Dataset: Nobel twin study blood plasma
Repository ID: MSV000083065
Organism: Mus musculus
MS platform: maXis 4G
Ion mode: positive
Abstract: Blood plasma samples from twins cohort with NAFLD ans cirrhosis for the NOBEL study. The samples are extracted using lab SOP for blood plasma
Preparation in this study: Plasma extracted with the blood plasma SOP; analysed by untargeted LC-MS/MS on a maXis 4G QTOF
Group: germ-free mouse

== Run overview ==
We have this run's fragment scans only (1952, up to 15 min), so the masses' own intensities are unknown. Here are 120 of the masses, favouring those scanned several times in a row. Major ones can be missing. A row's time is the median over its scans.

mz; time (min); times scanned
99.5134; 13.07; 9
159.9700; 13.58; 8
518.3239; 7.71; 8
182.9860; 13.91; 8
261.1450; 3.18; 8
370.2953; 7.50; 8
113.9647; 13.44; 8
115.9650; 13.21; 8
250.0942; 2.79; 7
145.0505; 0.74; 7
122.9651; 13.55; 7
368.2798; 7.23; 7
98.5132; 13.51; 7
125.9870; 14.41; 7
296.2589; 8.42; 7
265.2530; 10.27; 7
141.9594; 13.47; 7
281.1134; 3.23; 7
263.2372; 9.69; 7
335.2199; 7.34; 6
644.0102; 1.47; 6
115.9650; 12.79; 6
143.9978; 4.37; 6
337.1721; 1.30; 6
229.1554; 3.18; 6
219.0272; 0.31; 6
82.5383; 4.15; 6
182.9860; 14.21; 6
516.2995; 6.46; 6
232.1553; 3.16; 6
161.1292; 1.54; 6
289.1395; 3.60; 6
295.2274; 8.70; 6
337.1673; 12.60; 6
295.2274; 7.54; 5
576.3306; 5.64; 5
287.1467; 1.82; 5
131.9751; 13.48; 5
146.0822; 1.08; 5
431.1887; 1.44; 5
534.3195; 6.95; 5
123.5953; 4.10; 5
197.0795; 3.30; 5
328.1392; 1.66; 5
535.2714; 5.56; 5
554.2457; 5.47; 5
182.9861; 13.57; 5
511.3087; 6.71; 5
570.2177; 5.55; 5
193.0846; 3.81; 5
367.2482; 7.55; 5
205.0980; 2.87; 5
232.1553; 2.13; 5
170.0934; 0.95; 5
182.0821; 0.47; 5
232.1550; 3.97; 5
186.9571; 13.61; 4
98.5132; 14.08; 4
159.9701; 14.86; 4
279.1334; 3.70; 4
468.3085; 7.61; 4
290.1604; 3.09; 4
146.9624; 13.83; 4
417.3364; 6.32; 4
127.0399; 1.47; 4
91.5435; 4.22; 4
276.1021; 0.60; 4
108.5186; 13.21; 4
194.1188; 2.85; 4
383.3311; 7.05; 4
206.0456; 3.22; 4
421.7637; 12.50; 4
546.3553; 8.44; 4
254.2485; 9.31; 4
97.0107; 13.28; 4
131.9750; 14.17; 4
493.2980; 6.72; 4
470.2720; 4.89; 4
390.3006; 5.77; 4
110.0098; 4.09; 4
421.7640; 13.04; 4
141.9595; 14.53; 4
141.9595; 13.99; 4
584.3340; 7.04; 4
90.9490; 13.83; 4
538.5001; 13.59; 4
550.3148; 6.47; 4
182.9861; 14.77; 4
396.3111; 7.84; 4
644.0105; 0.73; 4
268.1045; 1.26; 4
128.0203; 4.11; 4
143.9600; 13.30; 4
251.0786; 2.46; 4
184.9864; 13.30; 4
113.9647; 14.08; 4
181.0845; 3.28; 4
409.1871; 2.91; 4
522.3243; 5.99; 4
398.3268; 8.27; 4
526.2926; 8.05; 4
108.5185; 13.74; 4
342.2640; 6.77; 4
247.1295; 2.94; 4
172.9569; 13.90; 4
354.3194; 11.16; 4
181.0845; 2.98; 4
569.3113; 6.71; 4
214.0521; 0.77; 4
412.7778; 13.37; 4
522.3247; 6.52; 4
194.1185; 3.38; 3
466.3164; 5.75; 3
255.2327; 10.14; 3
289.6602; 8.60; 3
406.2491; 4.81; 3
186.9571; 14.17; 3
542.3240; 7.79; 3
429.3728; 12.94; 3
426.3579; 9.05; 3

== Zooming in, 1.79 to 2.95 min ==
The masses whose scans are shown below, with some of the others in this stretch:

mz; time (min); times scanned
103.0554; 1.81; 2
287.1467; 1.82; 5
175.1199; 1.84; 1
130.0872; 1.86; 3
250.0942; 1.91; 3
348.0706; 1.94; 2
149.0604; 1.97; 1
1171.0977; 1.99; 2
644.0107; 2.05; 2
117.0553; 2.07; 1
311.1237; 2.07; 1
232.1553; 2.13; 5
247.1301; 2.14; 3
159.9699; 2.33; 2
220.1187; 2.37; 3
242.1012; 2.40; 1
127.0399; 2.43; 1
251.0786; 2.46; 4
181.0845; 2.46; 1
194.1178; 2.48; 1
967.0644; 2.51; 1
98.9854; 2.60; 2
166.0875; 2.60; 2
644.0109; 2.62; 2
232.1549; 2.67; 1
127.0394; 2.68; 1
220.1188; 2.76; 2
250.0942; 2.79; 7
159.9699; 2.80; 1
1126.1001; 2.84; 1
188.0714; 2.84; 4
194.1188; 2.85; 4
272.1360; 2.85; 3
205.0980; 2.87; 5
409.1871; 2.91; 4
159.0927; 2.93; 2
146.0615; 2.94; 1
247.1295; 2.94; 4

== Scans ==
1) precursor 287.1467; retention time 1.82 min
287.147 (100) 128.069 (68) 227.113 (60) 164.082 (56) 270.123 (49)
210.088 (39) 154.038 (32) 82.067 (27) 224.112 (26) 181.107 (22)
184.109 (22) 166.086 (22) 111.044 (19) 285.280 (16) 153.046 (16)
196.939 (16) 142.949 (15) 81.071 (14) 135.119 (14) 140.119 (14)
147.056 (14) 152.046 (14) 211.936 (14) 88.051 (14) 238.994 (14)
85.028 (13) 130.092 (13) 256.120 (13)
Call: Losses from the precursor: NH3 to 270.123. Fragments with one fitting formula: 152.046 C6H6N3O2+, 140.119 C7H14N3+, 85.028 C4H5O2+.

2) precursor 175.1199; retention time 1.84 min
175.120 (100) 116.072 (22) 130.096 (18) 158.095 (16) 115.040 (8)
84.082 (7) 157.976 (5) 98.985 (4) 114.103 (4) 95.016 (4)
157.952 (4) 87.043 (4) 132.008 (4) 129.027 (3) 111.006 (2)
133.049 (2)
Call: [M+H]+ of C6H14N4O2; a weak lead is Arginine, NC(N)=NCCCC(N)C(=O)O or something close to it.

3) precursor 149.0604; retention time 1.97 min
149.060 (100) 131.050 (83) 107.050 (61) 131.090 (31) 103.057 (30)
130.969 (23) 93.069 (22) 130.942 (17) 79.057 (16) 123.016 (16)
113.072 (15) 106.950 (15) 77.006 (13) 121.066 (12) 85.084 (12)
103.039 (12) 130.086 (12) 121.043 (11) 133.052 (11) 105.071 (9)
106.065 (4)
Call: C9H9O2+; most likely C9H8O2 as [M+H]+. No structure assigned.

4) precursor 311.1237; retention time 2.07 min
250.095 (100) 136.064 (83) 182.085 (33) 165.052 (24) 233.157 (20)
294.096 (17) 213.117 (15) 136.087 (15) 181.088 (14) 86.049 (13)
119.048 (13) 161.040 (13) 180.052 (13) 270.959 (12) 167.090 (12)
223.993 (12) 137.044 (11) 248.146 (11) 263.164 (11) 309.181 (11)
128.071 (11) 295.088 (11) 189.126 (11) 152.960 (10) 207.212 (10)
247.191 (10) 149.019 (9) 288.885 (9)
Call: The ion is C14H19N2O6+. A better scan would help confirm this.

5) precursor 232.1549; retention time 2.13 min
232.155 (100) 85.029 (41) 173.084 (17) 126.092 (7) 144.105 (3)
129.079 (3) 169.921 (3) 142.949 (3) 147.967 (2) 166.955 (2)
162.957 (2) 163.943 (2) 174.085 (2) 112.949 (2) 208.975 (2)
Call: The ion is C11H22NO4+. Likely class: Fatty Acyls.
Peaks:
232.155: C11H22NO4+ precursor
126.092: C7H12NO+
85.029: C4H5O2+

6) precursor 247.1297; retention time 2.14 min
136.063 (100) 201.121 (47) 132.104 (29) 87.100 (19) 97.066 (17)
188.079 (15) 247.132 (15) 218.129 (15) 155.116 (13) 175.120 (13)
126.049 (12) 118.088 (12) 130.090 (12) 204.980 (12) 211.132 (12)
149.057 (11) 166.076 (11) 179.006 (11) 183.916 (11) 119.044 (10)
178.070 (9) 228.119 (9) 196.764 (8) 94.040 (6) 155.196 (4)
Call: Losses from the precursor: C5H7NO3 to 118.088. Fragments with one fitting formula: 132.104 C6H14NO2+, 118.088 C5H12NO2+, 97.066 C6H9O+.

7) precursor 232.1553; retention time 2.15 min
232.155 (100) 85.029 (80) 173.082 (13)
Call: The ion is C11H22NO4+. Likely class: Fatty Acyls.
Peaks:
232.155: C11H22NO4+ precursor
173.082: C8H13O4+ (loss of C3H9N)
85.029: C4H5O2+

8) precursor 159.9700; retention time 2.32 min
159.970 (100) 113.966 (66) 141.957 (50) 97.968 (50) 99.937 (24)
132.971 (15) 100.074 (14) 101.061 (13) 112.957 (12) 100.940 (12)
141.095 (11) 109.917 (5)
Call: Likely inorganic or metal-containing ion.

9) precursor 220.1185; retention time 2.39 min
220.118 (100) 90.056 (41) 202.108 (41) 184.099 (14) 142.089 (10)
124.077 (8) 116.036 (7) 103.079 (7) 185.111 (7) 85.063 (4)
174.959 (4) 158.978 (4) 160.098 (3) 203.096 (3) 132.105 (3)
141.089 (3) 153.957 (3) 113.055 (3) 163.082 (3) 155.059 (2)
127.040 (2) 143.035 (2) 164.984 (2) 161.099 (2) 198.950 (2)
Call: Likely pantothenic acid, CC(C)(CO)C(O)C(=O)NCCC(=O)O (C9H17NO5, [M+H]+). Likely class: Organooxygen compounds. A better scan would help confirm this.
Peaks:
220.118: C9H18NO5+ precursor
202.108: C9H16NO4+ (loss of H2O)
160.098: C7H14NO3+ (loss of C2H4O2)
143.035: C6H7O4+
127.040: C6H7O3+
124.077: C7H10NO+
90.056: C3H8NO2+
Possible structures for C9H17NO5 [M+H]+ (probability):
pantothenic acid, CC(C)(CO)C(O)C(=O)NCCC(=O)O (86%)
not listed (14%)

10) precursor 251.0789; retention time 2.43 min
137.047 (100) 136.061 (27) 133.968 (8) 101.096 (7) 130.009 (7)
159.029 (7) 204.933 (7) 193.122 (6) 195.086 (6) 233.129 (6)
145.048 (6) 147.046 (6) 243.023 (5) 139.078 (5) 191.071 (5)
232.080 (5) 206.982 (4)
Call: Best ion formula, uncertain: C10H11N4O4+. A better scan would help confirm this.
Peaks:
137.047: C5H5N4O+

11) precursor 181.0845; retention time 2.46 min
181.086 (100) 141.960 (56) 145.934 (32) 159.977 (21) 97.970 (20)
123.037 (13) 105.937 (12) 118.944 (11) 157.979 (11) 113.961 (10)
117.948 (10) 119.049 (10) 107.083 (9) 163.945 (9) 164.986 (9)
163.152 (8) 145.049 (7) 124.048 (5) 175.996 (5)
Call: Likely inorganic or metal-containing ion. A better scan would help confirm this.

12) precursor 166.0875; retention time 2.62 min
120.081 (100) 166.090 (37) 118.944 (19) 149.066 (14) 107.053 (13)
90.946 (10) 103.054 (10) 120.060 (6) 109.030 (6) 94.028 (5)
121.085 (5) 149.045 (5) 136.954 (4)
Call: Fragments with one fitting formula: 120.081 C8H10N+, 103.054 C8H7+. Commonly read as 120.081 (phenylalanine immonium), though other structures fit.

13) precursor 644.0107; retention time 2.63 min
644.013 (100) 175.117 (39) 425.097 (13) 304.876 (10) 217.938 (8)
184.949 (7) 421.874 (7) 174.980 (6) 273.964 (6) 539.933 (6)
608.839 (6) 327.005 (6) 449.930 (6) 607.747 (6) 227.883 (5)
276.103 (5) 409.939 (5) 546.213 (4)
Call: Likely inorganic or metal-containing ion.

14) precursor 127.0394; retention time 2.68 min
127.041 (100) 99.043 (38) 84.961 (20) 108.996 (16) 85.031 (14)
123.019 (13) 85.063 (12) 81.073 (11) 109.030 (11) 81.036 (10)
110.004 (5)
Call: Best ion formula, uncertain: C6H7O3+. This spectrum alone may not be enough to confirm it.

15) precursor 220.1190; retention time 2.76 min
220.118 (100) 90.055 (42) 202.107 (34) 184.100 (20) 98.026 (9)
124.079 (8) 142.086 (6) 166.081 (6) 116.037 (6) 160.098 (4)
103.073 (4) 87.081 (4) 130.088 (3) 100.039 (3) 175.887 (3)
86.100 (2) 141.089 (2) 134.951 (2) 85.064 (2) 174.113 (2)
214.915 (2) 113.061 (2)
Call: Level 2: pantothenic acid | C9H17NO5 | [M+H]+ | CC(C)(CO)C(O)C(=O)NCCC(=O)O. (Organooxygen compounds).
Peaks:
220.118: C9H18NO5+ precursor
174.113: C8H16NO3+ (loss of CH2O2)
160.098: C7H14NO3+ (loss of C2H4O2)
113.061: C6H9O2+
90.055: C3H8NO2+
87.081: C5H11O+

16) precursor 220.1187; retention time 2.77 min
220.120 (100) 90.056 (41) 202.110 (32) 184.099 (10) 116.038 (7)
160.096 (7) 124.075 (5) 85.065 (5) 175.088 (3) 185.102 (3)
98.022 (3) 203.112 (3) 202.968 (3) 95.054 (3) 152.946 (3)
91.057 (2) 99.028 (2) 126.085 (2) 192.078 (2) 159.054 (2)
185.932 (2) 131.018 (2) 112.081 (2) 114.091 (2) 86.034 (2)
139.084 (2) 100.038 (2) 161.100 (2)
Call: Likely pantothenic acid, CC(C)(CO)C(O)C(=O)NCCC(=O)O (C9H17NO5, [M+H]+). Likely class: Organooxygen compounds. A better scan would help confirm this.
Peaks:
220.120: C9H18NO5+ precursor
184.099: C9H14NO3+ (loss of 2 H2O)
114.091: C6H12NO+
90.056: C3H8NO2+
85.065: C5H9O+
Possible structures for C9H17NO5 [M+H]+ (probability):
pantothenic acid, CC(C)(CO)C(O)C(=O)NCCC(=O)O (86%)
not listed (14%)

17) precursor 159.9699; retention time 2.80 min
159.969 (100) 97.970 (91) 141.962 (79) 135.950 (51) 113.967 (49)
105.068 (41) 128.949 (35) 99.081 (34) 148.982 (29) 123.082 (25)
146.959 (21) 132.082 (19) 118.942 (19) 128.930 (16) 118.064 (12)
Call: Best ion formula, uncertain: C4H2NO4S+. A better scan would help confirm this.

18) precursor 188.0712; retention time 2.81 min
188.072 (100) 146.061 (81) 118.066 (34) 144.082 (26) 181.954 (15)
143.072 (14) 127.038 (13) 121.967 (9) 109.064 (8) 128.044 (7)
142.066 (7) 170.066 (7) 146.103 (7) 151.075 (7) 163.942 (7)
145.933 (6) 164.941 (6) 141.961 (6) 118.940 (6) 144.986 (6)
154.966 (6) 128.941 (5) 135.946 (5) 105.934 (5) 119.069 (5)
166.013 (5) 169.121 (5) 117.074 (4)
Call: The ion is C11H10NO2+.
Peaks:
188.072: C11H10NO2+ precursor
146.061: C9H8NO+ (loss of C2H2O)
144.082: C10H10N+ (loss of CO2)
142.066: C10H8N+ (loss of CH2O2)
118.066: C8H8N+ (loss of C3H2O2)

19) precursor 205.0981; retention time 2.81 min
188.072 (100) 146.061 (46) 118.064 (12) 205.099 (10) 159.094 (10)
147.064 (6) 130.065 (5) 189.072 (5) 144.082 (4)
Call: [M+H]+ of Tryptophan (C11H12N2O2); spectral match. O=C(O)C(N)Cc1c[nH]c2ccccc12 The isomer O=C(O)CNCc1c[nH]c2ccccc12 fits about as well. Class: Organoheterocyclic compounds > Indoles and derivatives.
Peaks:
205.099: C11H13N2O2+ precursor
188.072: C11H10NO2+ (loss of NH3)
146.061: C9H8NO+ (loss of C2H5NO)
144.082: C10H10N+ (loss of CH3NO2)
130.065: C9H8N+ (loss of C2H5NO2)

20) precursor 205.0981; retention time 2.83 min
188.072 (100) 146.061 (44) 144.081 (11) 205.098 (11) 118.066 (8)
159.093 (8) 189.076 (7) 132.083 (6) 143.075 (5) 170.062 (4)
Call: C11H12N2O2, seen as [M+H]+. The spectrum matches Tryptophan, NC(Cc1c[nH]c2ccccc12)C(=O)O (MSI level 2). The spectrum does not separate it from O=C(O)CNCc1c[nH]c2ccccc12. Belongs to Organoheterocyclic compounds > Indoles and derivatives.
Peaks:
205.098: C11H13N2O2+ precursor
188.072: C11H10NO2+ (loss of NH3)
170.062: C11H8NO+ (loss of H2O + NH3)
159.093: C10H11N2+ (loss of CH2O2)
146.061: C9H8NO+ (loss of C2H5NO)
144.081: C10H10N+ (loss of CH3NO2)
118.066: C8H8N+ (loss of C3H5NO2)

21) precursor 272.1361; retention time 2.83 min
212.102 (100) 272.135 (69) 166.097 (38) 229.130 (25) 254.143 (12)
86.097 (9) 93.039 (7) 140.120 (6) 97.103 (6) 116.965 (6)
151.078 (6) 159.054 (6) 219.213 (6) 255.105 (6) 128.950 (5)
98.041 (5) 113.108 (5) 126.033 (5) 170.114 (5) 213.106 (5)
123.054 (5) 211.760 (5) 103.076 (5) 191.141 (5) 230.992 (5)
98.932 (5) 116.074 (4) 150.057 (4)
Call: Fragments with one fitting formula: 113.108 C6H13N2+, 86.097 C5H12N+.

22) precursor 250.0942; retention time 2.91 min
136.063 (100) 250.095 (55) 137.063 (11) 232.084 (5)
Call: The ion is C10H12N5O3+.
Peaks:
250.095: C10H12N5O3+ precursor
232.084: C10H10N5O2+ (loss of H2O)
136.063: C5H6N5+

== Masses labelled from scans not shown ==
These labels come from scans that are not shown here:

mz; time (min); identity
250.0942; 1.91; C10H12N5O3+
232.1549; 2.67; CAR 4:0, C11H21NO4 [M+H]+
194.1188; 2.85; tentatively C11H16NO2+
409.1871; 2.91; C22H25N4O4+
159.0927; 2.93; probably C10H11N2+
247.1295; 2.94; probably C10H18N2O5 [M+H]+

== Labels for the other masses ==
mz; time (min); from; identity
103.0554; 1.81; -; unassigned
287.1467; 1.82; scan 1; unassigned
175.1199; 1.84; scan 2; tentatively Arginine or an isomer, C6H14N4O2 [M+H]+
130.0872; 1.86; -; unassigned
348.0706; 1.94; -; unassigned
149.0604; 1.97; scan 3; probably C9H8O2 [M+H]+
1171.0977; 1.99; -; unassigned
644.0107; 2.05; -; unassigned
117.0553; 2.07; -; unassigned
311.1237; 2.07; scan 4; probably C14H19N2O6+
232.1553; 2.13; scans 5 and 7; C11H22NO4+
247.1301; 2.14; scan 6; unassigned
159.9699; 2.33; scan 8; probably an inorganic or metal-containing ion
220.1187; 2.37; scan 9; likely pantothenic acid, C9H17NO5 [M+H]+
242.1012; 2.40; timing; probably [M+Na]+ of the molecule that gives 220.1187 (likely pantothenic acid)
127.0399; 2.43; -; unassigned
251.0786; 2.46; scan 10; tentatively C10H11N4O4+
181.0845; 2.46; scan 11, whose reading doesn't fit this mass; unassigned
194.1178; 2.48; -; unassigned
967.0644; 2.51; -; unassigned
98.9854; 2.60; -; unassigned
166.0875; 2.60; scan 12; unassigned
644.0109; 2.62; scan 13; probably an inorganic or metal-containing ion
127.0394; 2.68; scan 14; tentatively C6H7O3+
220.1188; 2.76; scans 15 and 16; putatively pantothenic acid, C9H17NO5 [M+H]+
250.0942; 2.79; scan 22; C10H12N5O3+
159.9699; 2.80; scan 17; tentatively C4H2NO4S+
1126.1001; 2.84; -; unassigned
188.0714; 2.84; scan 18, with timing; probably [M+H-NH3]+ of the molecule that gives 205.0980 (putatively Tryptophan or an isomer)
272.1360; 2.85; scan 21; unassigned
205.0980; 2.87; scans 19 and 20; putatively Tryptophan or an isomer, C11H12N2O2 [M+H]+
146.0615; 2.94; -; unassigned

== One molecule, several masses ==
- At 2.37 min, 2 masses probably come from one molecule, likely pantothenic acid (C9H17NO5): 220.1187 [M+H]+ and 242.1012 [M+Na]+.
- At 2.87 min, 2 masses probably come from one molecule, putatively Tryptophan or an isomer (C11H12N2O2): 205.0980 [M+H]+ and 188.0714 [M+H-NH3]+.